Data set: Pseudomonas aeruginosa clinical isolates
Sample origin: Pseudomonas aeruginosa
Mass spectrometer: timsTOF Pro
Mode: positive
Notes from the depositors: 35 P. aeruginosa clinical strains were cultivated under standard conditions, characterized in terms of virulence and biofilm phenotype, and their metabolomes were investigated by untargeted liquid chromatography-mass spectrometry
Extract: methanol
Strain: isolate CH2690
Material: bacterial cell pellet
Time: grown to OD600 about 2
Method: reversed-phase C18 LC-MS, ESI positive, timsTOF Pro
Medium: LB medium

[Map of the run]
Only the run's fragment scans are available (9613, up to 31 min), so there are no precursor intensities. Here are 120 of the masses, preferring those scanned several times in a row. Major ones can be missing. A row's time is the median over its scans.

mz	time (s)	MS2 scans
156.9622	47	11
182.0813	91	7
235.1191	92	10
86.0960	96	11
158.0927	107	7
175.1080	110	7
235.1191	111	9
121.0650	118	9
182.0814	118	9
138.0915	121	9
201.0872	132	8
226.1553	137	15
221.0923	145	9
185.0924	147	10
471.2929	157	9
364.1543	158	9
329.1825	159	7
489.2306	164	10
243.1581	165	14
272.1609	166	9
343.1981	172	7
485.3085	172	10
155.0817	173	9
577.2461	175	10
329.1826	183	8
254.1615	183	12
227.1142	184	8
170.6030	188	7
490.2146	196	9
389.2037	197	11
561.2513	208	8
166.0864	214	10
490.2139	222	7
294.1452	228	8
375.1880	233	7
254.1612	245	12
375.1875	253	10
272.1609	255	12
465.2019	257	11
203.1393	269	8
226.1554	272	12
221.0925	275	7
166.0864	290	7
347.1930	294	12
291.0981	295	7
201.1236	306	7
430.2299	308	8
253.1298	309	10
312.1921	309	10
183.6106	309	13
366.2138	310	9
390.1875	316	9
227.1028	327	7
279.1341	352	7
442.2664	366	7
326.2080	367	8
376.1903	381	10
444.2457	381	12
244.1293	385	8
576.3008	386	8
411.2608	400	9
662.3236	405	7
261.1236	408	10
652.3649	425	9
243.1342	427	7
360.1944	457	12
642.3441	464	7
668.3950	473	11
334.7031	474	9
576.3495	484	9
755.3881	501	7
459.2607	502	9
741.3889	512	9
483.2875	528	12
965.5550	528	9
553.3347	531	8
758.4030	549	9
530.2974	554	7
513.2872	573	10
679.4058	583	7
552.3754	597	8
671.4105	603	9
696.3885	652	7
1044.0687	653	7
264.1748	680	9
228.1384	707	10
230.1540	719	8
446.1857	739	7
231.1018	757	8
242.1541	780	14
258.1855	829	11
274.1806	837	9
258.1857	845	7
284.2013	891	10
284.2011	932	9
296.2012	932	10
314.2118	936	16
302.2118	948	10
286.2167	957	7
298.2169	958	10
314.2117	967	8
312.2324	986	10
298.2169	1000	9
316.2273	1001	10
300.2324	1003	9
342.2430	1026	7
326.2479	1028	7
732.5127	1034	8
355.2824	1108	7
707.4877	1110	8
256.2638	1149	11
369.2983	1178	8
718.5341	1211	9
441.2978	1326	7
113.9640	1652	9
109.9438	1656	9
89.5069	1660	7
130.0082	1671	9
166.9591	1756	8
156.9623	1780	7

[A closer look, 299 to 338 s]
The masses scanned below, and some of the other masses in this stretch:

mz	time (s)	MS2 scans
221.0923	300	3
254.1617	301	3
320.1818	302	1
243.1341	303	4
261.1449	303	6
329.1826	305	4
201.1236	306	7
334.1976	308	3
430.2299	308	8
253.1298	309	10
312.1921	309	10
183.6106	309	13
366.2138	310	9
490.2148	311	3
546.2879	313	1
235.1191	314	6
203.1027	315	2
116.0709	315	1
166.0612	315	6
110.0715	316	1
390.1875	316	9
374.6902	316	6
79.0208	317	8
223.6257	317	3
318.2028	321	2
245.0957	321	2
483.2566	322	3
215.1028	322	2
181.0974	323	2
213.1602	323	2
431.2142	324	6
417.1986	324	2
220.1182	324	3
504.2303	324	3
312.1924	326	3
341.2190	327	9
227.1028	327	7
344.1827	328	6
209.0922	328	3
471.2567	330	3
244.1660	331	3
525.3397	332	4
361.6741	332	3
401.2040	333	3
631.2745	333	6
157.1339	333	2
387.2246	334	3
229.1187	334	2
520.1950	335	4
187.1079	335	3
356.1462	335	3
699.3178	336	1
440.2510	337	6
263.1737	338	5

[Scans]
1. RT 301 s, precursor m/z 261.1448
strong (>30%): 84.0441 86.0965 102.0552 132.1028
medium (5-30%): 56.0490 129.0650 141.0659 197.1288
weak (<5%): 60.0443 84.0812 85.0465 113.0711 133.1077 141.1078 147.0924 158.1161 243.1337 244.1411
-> Tentatively Glu-Leu, CC(C)CC(NC(=O)C(N)CCC(=O)O)C(=O)O or a related isomer (C11H20N2O5, [M+H]+). (p = 0.52). Class: Carboxylic acids and derivatives.
Peak assignments: 56.0490 = C3H6N+; 84.0441 = C4H6NO+; 86.0965 = C5H12N+; 102.0552 = C4H8NO2+; 129.0650 = C5H9N2O2+; 132.1028 = C6H14NO2+; 141.0659 = C6H9N2O2+; 197.1288 = C10H17N2O2+
Possible structures for C11H20N2O5 [M+H]+ (probability): Glu-Leu, CC(C)CC(NC(=O)C(N)CCC(=O)O)C(=O)O (0.49); glutamylisoleucine, CCC(C)C(NC(=O)C(N)CCC(=O)O)C(=O)O (0.04); other (0.47)

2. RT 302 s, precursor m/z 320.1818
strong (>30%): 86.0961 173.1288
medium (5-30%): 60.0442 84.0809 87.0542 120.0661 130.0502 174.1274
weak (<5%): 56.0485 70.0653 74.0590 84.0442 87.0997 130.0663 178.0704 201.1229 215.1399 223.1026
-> C13H26N3O6+; most likely C13H25N3O6 as [M+H]+. No structure assigned. (p = 0.94). Class: Polypeptides.
Peak assignments: 60.0442 = C2H6NO+; 84.0809 = C5H10N+; 86.0961 = C5H12N+; 120.0661 = C4H10NO3+; 130.0502 = C5H8NO3+; 173.1288 = C8H17N2O2+; 174.1274 = C12H16N+; 201.1229 = C9H17N2O3+

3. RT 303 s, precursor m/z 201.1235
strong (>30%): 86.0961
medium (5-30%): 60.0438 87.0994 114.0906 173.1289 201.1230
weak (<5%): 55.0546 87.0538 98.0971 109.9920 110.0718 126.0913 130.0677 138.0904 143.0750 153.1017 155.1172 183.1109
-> C9H17N2O3+; most likely C9H16N2O3 as [M+H]+. No structure assigned. (p = 0.80).
Peak assignments: 60.0438 = C2H6NO+; 86.0961 = C5H12N+; 114.0906 = C6H12NO+; 126.0913 = C7H12NO+; 155.1172 = C8H15N2O+; 173.1289 = C8H17N2O2+; 201.1230 = C9H17N2O3+ precursor
Possible structures for C9H16N2O3 [M+H]+ (probability): CC(C)CC1N=C(O)C(CO)N=C1O (0.16); other (0.84)

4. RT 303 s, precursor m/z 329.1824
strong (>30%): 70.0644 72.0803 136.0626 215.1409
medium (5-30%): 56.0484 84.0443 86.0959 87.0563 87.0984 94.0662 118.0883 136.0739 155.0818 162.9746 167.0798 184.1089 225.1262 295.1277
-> Tentative composition C14H25N4O5+. This scan alone may not settle the call. (p = 0.73).
Peak assignments: 70.0644 = C4H8N+; 72.0803 = C4H10N+; 84.0443 = C4H6NO+; 86.0959 = C5H12N+; 87.0563 = C3H7N2O+; 94.0662 = C6H8N+; 136.0626 = C7H8N2O+•; 155.0818 = C7H11N2O2+; 184.1089 = C8H14N3O2+
Possible structures for C14H24N4O5 [M+H]+ (probability): Asn-Pro-Val, CC(C)C(NC(=O)C1CCCN1C(=O)C(N)CC(N)=O)C(=O)O (0.09); CC(C)C(N)C(=O)N1CCCC1C(=O)NCC(=O)NCC(=O)O (0.07); CC(C)C(N)C(=O)NCC(=O)N1CCCC1C(=O)NCC(=O)O (0.03); other (0.81)

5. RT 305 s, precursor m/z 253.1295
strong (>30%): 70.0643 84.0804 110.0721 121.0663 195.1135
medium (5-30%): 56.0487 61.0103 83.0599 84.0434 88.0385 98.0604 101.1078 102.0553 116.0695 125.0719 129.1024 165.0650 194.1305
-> C11H17N4O3+; most likely C11H16N4O3 as [M+H]+. No structure assigned. (p = 0.93). Class: Carboxylic acids and derivatives. This scan alone may not settle the call.
Peak assignments: 56.0487 = C3H6N+; 70.0643 = C4H8N+; 83.0599 = C4H7N2+; 84.0804 = C5H10N+; 88.0385 = C3H6NO2+; 98.0604 = C5H8NO+; 101.1078 = C5H13N2+; 102.0553 = C4H8NO2+; 110.0721 = C5H8N3+; 125.0719 = C6H9N2O+; 129.1024 = C6H13N2O+; 165.0650 = C8H9N2O2+; 195.1135 = C10H15N2O2+
Possible structures for C11H16N4O3 [M+H]+ (probability): Histidylproline, NC(Cc1c[nH]cn1)C(=O)N1CCCC1C(=O)O (0.15); Pro-His, O=C(O)C(Cc1cnc[nH]1)NC(=O)C1CCCN1 (0.05); other (0.80)

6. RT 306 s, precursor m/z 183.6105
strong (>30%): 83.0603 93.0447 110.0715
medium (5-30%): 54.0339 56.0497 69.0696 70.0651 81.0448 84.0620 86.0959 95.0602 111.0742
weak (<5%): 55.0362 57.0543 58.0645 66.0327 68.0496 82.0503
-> No confident formula. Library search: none.

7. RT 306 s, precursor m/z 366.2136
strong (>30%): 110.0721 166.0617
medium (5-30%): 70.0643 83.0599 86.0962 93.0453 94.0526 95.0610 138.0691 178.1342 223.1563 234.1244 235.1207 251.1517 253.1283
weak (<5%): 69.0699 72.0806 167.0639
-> Tentatively CC(C)CC(N)C(=O)NC(Cc1cnc[nH]1)C(=O)N1CCCC1C(=O)O or a related isomer (C17H27N5O4, [M+H]+). (p = 0.52).
Peak assignments: 69.0699 = C5H9+; 70.0643 = C4H8N+; 72.0806 = C4H10N+; 83.0599 = C4H7N2+; 86.0962 = C5H12N+; 93.0453 = C5H5N2+; 95.0610 = C5H7N2+; 110.0721 = C5H8N3+; 166.0617 = C7H8N3O2+; 178.1342 = C10H16N3+; 223.1563 = C11H19N4O+; 234.1244 = C12H16N3O2+; 235.1207 = C13H17NO3+•; 251.1517 = C14H21NO3+•
Possible structures for C17H27N5O4 [M+H]+ (probability): CC(C)CC(N)C(=O)NC(Cc1cnc[nH]1)C(=O)N1CCCC1C(=O)O (0.39); CCC(C)C(N)C(=O)NC(Cc1cnc[nH]1)C(=O)N1CCCC1C(=O)O (0.17); other (0.44)

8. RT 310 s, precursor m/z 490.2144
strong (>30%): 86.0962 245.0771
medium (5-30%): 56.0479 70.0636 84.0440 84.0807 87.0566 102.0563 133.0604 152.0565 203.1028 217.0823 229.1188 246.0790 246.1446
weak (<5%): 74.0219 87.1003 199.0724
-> Probably not a sample metabolite as such: magnesium adduct ion, MgC18H34N4O10+. (p = 0.54)

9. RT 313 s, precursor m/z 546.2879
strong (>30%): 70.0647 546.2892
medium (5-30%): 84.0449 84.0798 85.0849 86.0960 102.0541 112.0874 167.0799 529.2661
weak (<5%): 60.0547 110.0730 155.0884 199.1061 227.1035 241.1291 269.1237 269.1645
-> C22H40N7O9+; most likely C22H39N7O9 as [M+H]+. No structure assigned. This scan alone may not settle the call. (p = 0.81).
Peak assignments: 70.0647 = C4H8N+; 84.0449 = C4H6NO+; 86.0960 = C5H12N+; 112.0874 = C5H10N3+; 269.1645 = C17H21N2O+; 546.2892 = C22H40N7O9+ precursor

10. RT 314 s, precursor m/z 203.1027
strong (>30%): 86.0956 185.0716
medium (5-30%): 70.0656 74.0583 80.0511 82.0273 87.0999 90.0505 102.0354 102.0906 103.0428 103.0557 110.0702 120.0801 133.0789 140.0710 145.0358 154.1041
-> Ion formula C8H15N2O4+; adduct and structure open. Possibly formed in the source. Much of the strong signal is not assigned to this ion.

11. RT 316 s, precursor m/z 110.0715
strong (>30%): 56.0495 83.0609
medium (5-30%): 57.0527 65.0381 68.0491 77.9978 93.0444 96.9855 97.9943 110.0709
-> Ion formula C5H8N3+; adduct and structure open. Possibly formed in the source. (p = 1.00).
Peak assignments: 56.0495 = C3H6N+; 68.0491 = C4H6N+; 83.0609 = C4H7N2+; 93.0444 = C5H5N2+; 110.0709 = C5H8N3+ precursor

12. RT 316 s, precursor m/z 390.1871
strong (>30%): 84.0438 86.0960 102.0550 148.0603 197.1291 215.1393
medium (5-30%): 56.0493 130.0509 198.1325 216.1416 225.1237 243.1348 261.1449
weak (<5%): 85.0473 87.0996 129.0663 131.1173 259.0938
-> Tentatively Glu-Leu-Glu, CC(C)CC(NC(=O)C(N)CCC(=O)O)C(=O)NC(CCC(=O)O)C(=O)O or a related isomer (C16H27N3O8, [M+H]+). (p = 0.63). Class: Polypeptides.
Peak assignments: 56.0493 = C3H6N+; 84.0438 = C4H6NO+; 86.0960 = C5H12N+; 102.0550 = C4H8NO2+; 129.0663 = C5H9N2O2+; 130.0509 = C5H8NO3+; 148.0603 = C5H10NO4+; 197.1291 = C10H17N2O2+; 215.1393 = C10H19N2O3+; 225.1237 = C11H17N2O3+; 243.1348 = C11H19N2O4+; 259.0938 = C10H15N2O6+; 261.1449 = C11H21N2O5+

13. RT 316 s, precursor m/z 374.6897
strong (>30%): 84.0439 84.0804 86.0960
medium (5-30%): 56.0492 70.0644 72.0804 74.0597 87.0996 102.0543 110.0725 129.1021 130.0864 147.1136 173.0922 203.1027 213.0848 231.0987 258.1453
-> Low-mass fragments fit 173.0922 C7H13N2O3+, 130.0864 C6H12NO2+, 129.1021 C6H13N2O+, 86.0960 C5H12N+, 84.0804 C5H10N+, 84.0439 C4H6NO+, 74.0597 C3H8NO+, 72.0804 C4H10N+, 56.0492 C3H6N+. Commonly read as 86.0960 (leucine or isoleucine immonium), 84.0804 (lysine or pipecolate immonium), 84.0439 (glutamate or glutamine fragment), though other structures fit. No confident formula. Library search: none.

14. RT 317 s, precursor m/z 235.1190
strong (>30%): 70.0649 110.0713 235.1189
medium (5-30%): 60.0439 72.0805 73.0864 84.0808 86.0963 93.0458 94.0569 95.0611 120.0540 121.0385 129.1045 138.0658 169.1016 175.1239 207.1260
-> Best structure, with high confidence: Cyclo(his-pro), O=C1C(Cc2cnc[nH]2)N=C(O)C2CCCN12 (C11H14N4O2, [M+H]+). (p = 1.00). Class: Carboxylic acids and derivatives.
Peak assignments: 60.0439 = C2H6NO+; 70.0649 = C4H8N+ pyrrolinium (proline/pyrrolidine immonium); 72.0805 = C4H10N+; 84.0808 = C5H10N+; 86.0963 = C5H12N+; 110.0713 = C5H8N3+ histidine immonium; 138.0658 = C6H8N3O+; 235.1189 = C11H15N4O2+ precursor
Possible structures for C11H14N4O2 [M+H]+ (probability): Cyclo(his-pro), O=C1C(Cc2cnc[nH]2)N=C(O)C2CCCN12 (1.00); other (0.00)

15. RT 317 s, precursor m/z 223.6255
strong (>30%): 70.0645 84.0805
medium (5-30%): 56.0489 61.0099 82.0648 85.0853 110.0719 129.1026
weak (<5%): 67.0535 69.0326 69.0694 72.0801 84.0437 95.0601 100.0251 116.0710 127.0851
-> No confident formula. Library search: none.

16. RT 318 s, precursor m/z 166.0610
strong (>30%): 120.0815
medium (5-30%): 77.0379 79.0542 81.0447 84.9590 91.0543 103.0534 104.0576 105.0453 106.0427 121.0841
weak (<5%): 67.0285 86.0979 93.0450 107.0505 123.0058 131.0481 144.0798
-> Low-mass fragments fit 105.0453 C6H5N2+, 91.0543 C7H7+, 81.0447 C4H5N2+. Commonly read as 91.0543 (benzyl or tropylium), though other structures fit. No confident formula. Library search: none.

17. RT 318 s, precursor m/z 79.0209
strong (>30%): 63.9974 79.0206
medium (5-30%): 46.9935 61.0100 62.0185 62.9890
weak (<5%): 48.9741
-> Likely Dimethyl sulfoxide, C[S+](C)[O-] (C2H6OS, [M+H]+). (p = 0.78).
Peak assignments: 61.0100 = C2H5S+; 79.0206 = C2H7OS+ precursor
Possible structures for C2H6OS [M+H]+ (probability): Dimethyl sulfoxide, C[S+](C)[O-] (0.78); other (0.22)

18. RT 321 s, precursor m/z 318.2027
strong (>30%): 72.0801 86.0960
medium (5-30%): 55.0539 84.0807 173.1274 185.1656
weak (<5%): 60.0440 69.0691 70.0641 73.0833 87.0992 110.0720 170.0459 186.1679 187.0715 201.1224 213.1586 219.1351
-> C14H28N3O5+; most likely C14H27N3O5 as [M+H]+. No structure assigned. (p = 0.97). Class: Polypeptides.
Peak assignments: 55.0539 = C4H7+; 72.0801 = C4H10N+; 84.0807 = C5H10N+; 86.0960 = C5H12N+; 110.0720 = C5H8N3+; 185.1656 = C10H21N2O+
Possible structures for C14H27N3O5 [M+H]+ (probability): Val-Ile-Ser, CCC(C)C(NC(=O)C(N)C(C)C)C(=O)NC(CO)C(=O)O (0.13); Val-Leu-Ser, CC(C)CC(NC(=O)C(N)C(C)C)C(=O)NC(CO)C(=O)O (0.06); Ile-Val-Ser, CCC(C)C(N)C(=O)NC(C(=O)NC(CO)C(=O)O)C(C)C (0.06); Leu-Val-Ser, CC(C)CC(N)C(=O)NC(C(=O)NC(CO)C(=O)O)C(C)C (0.03); other (0.72)

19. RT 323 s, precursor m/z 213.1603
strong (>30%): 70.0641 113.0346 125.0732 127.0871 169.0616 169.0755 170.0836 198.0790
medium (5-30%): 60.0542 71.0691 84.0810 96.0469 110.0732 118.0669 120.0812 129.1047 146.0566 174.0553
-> Ion formula C11H21N2O2+; adduct and structure open. This scan alone may not settle the call. Much of the strong signal is not assigned to this ion.

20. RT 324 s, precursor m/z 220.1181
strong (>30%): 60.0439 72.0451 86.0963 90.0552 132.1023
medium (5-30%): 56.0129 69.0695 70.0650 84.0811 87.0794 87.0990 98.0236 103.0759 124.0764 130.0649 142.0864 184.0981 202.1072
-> Likely pantothenic acid, CC(C)(CO)C(O)C(=O)NCCC(=O)O (C9H17NO5, [M+H]+). (p = 0.81).
Peak assignments: 56.0129 = C2H2NO+; 60.0439 = C2H6NO+; 69.0695 = C5H9+; 70.0650 = C4H8N+; 72.0451 = C3H6NO+; 84.0811 = C5H10N+; 86.0963 = C5H12N+; 90.0552 = C3H8NO2+; 98.0236 = C4H4NO2+; 103.0759 = C5H11O2+ (piece *C(O)C(C)(C)CO); 124.0764 = C7H10NO+; 130.0649 = C9H8N+; 132.1023 = C6H14NO2+; 142.0864 = C7H12NO2+; 202.1072 = C9H16NO4+
Possible structures for C9H17NO5 [M+H]+ (probability): pantothenic acid, CC(C)(CO)C(O)C(=O)NCCC(=O)O (0.81); other (0.19)

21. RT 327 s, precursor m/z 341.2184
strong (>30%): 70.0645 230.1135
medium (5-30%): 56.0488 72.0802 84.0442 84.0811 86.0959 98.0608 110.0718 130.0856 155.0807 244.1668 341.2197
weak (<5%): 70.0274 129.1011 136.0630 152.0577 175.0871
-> [M+H]+ of C16H28N4O4; probably prolylprolyllysine, NCCCCC(NC(=O)C1CCCN1C(=O)C1CCCN1)C(=O)O or a near isomer. (p = 0.76). Class: Polypeptides.
Peak assignments: 56.0488 = C3H6N+; 70.0645 = C4H8N+; 72.0802 = C4H10N+; 84.0442 = C4H6NO+; 84.0811 = C5H10N+; 86.0959 = C5H12N+; 98.0608 = C5H8NO+; 110.0718 = C5H8N3+; 130.0856 = C6H12NO2+; 155.0807 = C7H11N2O2+; 175.0871 = C10H11N2O+; 230.1135 = C9H16N3O4+; 341.2197 = C16H29N4O4+ precursor
Possible structures for C16H28N4O4 [M+H]+ (probability): prolylprolyllysine, NCCCCC(NC(=O)C1CCCN1C(=O)C1CCCN1)C(=O)O (0.30); other (0.70)

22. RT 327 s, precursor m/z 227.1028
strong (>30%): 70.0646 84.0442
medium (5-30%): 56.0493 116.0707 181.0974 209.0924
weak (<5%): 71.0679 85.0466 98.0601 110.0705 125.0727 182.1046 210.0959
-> PyroGlu-Pro, C10H14N2O4, [M+H]+, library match (level 2). SMILES O=C1CCC(C(=O)N2CCCC2C(=O)O)N1 Isomers are not excluded. (Organic acids and derivatives > Carboxylic acids and derivatives).
Peak assignments: 56.0493 = C3H6N+; 70.0646 = C4H8N+ pyrrolinium (proline/pyrrolidine immonium); 84.0442 = C4H6NO+ (piece *C1CCC(=O)N1); 98.0601 = C5H8NO+; 116.0707 = C5H10NO2+; 181.0974 = C9H13N2O2+; 209.0924 = C10H13N2O3+

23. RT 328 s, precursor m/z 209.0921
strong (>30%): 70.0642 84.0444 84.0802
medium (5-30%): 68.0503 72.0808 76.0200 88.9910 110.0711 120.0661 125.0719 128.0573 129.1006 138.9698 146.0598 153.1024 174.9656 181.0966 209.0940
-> Comes out with scan 22, and together they fit one molecule, C10H14N2O4, as [M+H]+ there and [M+H-H2O]+ here. That would make the ion C10H13N2O3+.
Peak assignments: 68.0503 = C4H6N+; 70.0642 = C4H8N+; 72.0808 = C4H10N+; 84.0444 = C4H6NO+; 84.0802 = C5H10N+; 120.0661 = C4H10NO3+; 125.0719 = C6H9N2O+; 146.0598 = C9H8NO+; 153.1024 = C8H13N2O+; 181.0966 = C9H13N2O2+; 209.0940 = C10H13N2O3+ precursor

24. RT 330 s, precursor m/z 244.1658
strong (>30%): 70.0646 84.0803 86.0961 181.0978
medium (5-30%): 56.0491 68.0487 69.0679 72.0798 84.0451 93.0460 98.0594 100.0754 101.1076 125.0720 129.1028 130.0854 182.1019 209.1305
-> Tentative composition C11H22N3O3+. (p = 0.87). Class: Carboxylic acids and derivatives. Possibly formed in the source.
Peak assignments: 56.0491 = C3H6N+; 68.0487 = C4H6N+; 70.0646 = C4H8N+; 72.0798 = C4H10N+; 84.0451 = C4H6NO+; 84.0803 = C5H10N+; 86.0961 = C5H12N+; 98.0594 = C5H8NO+; 100.0754 = C5H10NO+; 101.1076 = C5H13N2+; 125.0720 = C6H9N2O+; 129.1028 = C6H13N2O+; 130.0854 = C6H12NO2+; 181.0978 = C9H13N2O2+

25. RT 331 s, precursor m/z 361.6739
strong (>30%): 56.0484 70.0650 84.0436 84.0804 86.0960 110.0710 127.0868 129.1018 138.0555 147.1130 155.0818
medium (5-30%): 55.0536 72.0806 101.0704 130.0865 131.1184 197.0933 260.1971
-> Low-mass fragments fit 155.0818 C7H11N2O2+, 147.1130 C6H15N2O2+, 138.0555 C7H8NO2+, 131.1184 C6H15N2O+, 130.0865 C6H12NO2+, 127.0868 C6H11N2O+, 110.0710 C5H8N3+, 101.0704 C4H9N2O+, 86.0960 C5H12N+, 84.0804 C5H10N+, 72.0806 C4H10N+, 70.0650 C4H8N+, 55.0536 C4H7+. Commonly read as 110.0710 (histidine immonium), 86.0960 (leucine or isoleucine immonium), 84.0804 (lysine or pipecolate immonium), though other structures fit. No confident formula. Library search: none.

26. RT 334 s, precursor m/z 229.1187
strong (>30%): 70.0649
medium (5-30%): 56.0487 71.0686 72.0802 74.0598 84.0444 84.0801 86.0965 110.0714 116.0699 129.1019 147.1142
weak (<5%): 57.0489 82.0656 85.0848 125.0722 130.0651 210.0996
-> C10H17N2O4+; most likely C10H16N2O4 as [M+H]+. No structure assigned. (p = 0.90). Class: Carboxylic acids and derivatives.
Peak assignments: 56.0487 = C3H6N+; 70.0649 = C4H8N+; 72.0802 = C4H10N+; 74.0598 = C3H8NO+; 82.0656 = C5H8N+; 84.0444 = C4H6NO+; 84.0801 = C5H10N+; 86.0965 = C5H12N+; 116.0699 = C5H10NO2+; 129.1019 = C6H13N2O+; 130.0651 = C9H8N+

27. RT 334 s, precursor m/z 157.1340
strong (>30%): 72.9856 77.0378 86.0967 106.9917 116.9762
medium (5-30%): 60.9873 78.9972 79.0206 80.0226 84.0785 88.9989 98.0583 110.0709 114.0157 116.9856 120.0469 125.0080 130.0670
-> Low-mass fragments fit 86.0967 C5H12N+. Commonly read as 86.0967 (leucine or isoleucine immonium), though other structures fit. No confident formula. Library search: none.

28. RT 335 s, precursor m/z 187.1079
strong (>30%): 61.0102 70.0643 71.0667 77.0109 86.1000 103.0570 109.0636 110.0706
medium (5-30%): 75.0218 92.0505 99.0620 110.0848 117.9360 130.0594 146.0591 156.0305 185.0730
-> Ion formula C8H15N2O3+; adduct and structure open. This scan alone may not settle the call.

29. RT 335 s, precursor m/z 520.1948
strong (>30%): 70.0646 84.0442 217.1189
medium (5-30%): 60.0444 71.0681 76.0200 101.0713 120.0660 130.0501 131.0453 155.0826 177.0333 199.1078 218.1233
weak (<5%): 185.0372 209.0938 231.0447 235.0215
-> Low-mass fragments fit 130.0501 C5H8NO3+, 120.0660 C4H10NO3+, 101.0713 C4H9N2O+, 84.0442 C4H6NO+, 70.0646 C4H8N+, 60.0444 C2H6NO+. Commonly read as 84.0442 (glutamate or glutamine fragment), 70.0646 (proline immonium), though other structures fit. No confident formula. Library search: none.

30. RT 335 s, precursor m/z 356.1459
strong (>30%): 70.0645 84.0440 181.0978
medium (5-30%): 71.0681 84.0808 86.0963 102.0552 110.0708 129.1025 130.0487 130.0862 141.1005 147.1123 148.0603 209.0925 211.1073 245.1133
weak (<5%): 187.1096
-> C15H22N3O7+; most likely C15H21N3O7 as [M+H]+. No structure assigned. (p = 0.87). Class: Polypeptides.
Peak assignments: 70.0645 = C4H8N+; 84.0440 = C4H6NO+; 84.0808 = C5H10N+; 86.0963 = C5H12N+; 102.0552 = C4H8NO2+; 110.0708 = C5H8N3+; 129.1025 = C6H13N2O+; 130.0862 = C6H12NO2+; 147.1123 = C6H15N2O2+; 148.0603 = C5H10NO4+; 181.0978 = C9H13N2O2+; 209.0925 = C10H13N2O3+; 211.1073 = C10H15N2O3+; 245.1133 = C10H17N2O5+
Possible structures (probability): O=C(O)CCC(NC(=O)C1CCCN1C(=O)C1CCC(=O)N1)C(=O)O as [M+H]+ (in silico) (0.18); Glu-Pro-Glu, NC(CCC(=O)O)C(=O)N1CCCC1C(=O)NC(CCC(=O)O)C(=O)O as [M+H-H2O]+ (0.04); other (0.78)

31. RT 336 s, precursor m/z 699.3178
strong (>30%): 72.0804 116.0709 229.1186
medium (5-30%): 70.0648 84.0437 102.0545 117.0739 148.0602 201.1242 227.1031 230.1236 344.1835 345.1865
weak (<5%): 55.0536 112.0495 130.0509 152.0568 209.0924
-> Low-mass fragments fit 116.0709 C5H10NO2+, 102.0545 C4H8NO2+, 72.0804 C4H10N+, 70.0648 C4H8N+. No confident formula. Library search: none.

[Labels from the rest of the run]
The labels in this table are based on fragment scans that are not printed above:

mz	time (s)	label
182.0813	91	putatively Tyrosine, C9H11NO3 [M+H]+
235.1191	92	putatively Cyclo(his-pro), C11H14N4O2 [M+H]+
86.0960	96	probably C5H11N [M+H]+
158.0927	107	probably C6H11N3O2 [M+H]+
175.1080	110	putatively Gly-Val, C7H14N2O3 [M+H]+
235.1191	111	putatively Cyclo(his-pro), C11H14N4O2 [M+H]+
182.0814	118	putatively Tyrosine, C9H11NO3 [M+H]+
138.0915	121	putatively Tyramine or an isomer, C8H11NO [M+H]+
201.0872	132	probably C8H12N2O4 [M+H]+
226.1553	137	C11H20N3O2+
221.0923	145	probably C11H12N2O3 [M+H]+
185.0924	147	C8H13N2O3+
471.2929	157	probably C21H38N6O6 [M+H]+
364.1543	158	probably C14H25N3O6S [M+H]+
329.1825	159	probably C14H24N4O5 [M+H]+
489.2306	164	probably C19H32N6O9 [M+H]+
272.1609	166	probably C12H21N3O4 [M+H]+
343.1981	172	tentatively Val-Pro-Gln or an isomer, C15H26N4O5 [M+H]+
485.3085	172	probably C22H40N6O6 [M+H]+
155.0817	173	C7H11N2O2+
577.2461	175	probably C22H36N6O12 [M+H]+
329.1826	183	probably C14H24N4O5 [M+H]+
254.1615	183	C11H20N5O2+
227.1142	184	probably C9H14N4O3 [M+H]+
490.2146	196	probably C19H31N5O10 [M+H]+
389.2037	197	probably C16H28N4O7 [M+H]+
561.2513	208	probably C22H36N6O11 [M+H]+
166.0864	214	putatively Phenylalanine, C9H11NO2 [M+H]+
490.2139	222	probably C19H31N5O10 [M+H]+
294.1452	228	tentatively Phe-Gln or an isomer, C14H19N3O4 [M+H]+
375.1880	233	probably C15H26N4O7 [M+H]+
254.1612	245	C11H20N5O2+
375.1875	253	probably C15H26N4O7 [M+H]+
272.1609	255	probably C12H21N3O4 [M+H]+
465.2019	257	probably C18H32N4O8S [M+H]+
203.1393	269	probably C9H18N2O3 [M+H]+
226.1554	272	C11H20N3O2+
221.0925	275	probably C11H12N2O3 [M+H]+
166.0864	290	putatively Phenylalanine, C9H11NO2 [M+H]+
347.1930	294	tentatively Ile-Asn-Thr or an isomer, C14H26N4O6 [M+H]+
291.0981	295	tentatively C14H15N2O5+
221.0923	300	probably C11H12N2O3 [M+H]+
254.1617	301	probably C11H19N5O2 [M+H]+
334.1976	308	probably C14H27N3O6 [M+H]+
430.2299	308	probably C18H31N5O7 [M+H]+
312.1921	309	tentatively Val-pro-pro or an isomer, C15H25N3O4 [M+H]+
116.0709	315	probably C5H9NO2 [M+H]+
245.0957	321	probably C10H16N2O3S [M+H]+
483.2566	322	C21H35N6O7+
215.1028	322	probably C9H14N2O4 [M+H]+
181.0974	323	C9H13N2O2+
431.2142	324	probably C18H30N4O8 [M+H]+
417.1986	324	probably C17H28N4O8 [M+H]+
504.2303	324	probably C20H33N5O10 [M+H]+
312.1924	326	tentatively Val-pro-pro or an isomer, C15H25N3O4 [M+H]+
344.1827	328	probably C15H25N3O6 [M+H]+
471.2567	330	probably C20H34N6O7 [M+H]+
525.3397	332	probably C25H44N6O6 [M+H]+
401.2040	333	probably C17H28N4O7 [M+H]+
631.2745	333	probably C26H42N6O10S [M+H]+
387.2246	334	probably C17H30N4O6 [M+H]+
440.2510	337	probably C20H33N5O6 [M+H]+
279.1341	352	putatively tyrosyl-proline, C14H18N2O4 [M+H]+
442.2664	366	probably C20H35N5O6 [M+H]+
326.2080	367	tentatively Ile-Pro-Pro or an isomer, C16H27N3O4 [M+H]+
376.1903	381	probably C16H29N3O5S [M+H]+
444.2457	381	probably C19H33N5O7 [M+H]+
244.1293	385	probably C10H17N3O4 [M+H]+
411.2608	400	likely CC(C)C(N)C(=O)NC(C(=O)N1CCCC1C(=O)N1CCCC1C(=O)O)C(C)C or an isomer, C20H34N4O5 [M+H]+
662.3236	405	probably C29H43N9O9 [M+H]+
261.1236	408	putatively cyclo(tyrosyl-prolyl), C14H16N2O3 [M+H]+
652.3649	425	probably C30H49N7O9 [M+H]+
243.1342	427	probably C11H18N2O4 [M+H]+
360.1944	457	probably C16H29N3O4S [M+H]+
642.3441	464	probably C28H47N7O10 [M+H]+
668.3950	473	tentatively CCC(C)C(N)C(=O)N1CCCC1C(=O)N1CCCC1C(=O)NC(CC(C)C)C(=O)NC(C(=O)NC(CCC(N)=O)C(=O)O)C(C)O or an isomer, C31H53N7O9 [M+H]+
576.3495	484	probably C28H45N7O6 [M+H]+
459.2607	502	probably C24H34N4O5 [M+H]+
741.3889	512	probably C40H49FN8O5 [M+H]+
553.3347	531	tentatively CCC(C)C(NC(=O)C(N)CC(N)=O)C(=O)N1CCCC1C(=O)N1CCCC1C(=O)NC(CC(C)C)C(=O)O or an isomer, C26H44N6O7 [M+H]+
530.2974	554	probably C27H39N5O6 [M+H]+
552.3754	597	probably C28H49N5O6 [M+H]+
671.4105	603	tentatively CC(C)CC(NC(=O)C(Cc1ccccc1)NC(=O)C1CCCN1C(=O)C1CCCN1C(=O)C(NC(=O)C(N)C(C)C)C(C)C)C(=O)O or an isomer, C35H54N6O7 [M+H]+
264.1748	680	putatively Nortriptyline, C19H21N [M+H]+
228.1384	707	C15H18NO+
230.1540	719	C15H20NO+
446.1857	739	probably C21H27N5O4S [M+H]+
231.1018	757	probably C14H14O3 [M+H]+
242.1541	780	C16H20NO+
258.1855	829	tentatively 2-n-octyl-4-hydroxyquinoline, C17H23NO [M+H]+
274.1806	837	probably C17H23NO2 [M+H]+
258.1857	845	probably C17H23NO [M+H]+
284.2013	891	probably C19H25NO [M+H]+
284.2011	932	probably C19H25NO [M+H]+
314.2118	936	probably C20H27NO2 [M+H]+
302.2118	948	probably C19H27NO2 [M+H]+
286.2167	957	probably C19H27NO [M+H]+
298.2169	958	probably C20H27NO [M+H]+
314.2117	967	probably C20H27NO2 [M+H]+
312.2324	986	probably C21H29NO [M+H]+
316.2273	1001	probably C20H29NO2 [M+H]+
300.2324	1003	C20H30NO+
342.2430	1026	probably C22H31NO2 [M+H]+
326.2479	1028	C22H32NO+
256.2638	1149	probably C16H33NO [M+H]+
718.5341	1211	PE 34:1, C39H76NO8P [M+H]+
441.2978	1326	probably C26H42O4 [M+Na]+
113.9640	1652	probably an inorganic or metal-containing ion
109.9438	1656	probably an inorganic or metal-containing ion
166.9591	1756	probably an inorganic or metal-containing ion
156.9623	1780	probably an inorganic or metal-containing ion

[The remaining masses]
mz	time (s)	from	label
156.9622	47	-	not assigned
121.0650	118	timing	probably [M+H-NH3]+ of the molecule that gives 138.0915 (putatively Tyramine or an isomer)
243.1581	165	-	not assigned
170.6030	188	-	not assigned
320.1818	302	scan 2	probably C13H25N3O6 [M+H]+
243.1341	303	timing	probably [M+H-H2O]+ of the molecule that gives 261.1449 (tentatively Glu-Leu or an isomer)
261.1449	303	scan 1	tentatively Glu-Leu or an isomer, C11H20N2O5 [M+H]+
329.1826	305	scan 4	tentatively C14H25N4O5+
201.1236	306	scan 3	probably C9H16N2O3 [M+H]+
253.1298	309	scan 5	probably C11H16N4O3 [M+H]+
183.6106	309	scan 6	not assigned
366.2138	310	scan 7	tentatively CC(C)CC(N)C(=O)NC(Cc1cnc[nH]1)C(=O)N1CCCC1C(=O)O or an isomer, C17H27N5O4 [M+H]+
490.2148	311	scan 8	probably a magnesium adduct ion
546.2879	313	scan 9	probably C22H39N7O9 [M+H]+
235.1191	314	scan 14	Cyclo(his-pro), C11H14N4O2 [M+H]+
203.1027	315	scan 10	probably C8H15N2O4+ (the spectrum may be mixed)
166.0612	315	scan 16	not assigned
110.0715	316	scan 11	C5H8N3+
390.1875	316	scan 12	tentatively Glu-Leu-Glu or an isomer, C16H27N3O8 [M+H]+
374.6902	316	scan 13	not assigned
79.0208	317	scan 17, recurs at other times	likely Dimethyl sulfoxide, C2H6OS [M+H]+, usually a lab contaminant (perhaps background, or a peak's tail)
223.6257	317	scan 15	not assigned
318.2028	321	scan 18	probably C14H27N3O5 [M+H]+
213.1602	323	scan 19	probably C11H21N2O2+ (the spectrum may be mixed)
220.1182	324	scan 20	likely pantothenic acid, C9H17NO5 [M+H]+
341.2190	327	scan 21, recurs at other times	likely prolylprolyllysine or an isomer, C16H28N4O4 [M+H]+ (perhaps background, or a peak's tail)
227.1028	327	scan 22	putatively PyroGlu-Pro, C10H14N2O4 [M+H]+
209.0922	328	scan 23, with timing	probably [M+H-H2O]+ of the molecule that gives 227.1028 (putatively PyroGlu-Pro)
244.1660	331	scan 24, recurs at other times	tentatively C11H22N3O3+ (perhaps background, or a peak's tail)
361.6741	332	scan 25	not assigned
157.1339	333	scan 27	not assigned
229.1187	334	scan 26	probably C10H16N2O4 [M+H]+
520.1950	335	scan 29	not assigned
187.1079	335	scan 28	probably C8H15N2O3+
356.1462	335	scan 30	probably C15H21N3O7 [M+H]+
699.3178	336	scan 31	not assigned
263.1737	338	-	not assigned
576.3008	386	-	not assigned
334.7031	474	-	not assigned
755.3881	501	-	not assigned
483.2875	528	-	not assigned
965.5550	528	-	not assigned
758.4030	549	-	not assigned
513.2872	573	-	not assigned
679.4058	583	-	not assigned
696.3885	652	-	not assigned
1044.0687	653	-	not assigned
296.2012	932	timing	probably [M+H-H2O]+ of the molecule that gives 314.2118 (C20H27NO2)
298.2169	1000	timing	probably [M+H-H2O]+ of the molecule that gives 316.2273 (C20H29NO2)
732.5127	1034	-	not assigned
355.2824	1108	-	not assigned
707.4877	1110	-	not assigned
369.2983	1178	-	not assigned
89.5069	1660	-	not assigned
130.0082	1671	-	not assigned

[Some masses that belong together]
- At 121 s, 2 masses probably come from one molecule, putatively Tyramine or an isomer (C8H11NO): 138.0915 [M+H]+ and 121.0650 [M+H-NH3]+.
- At 303 s, 2 masses probably come from one molecule, tentatively Glu-Leu or an isomer (C11H20N2O5): 261.1449 [M+H]+ and 243.1341 [M+H-H2O]+.
- At 327 s, 2 masses probably come from one molecule, putatively PyroGlu-Pro (C10H14N2O4): 227.1028 [M+H]+ and 209.0922 [M+H-H2O]+.
- At 936 s, 2 masses probably come from one molecule, C20H27NO2: 314.2118 [M+H]+ and 296.2012 [M+H-H2O]+.
- At 1001 s, 2 masses probably come from one molecule, C20H29NO2: 316.2273 [M+H]+ and 298.2169 [M+H-H2O]+.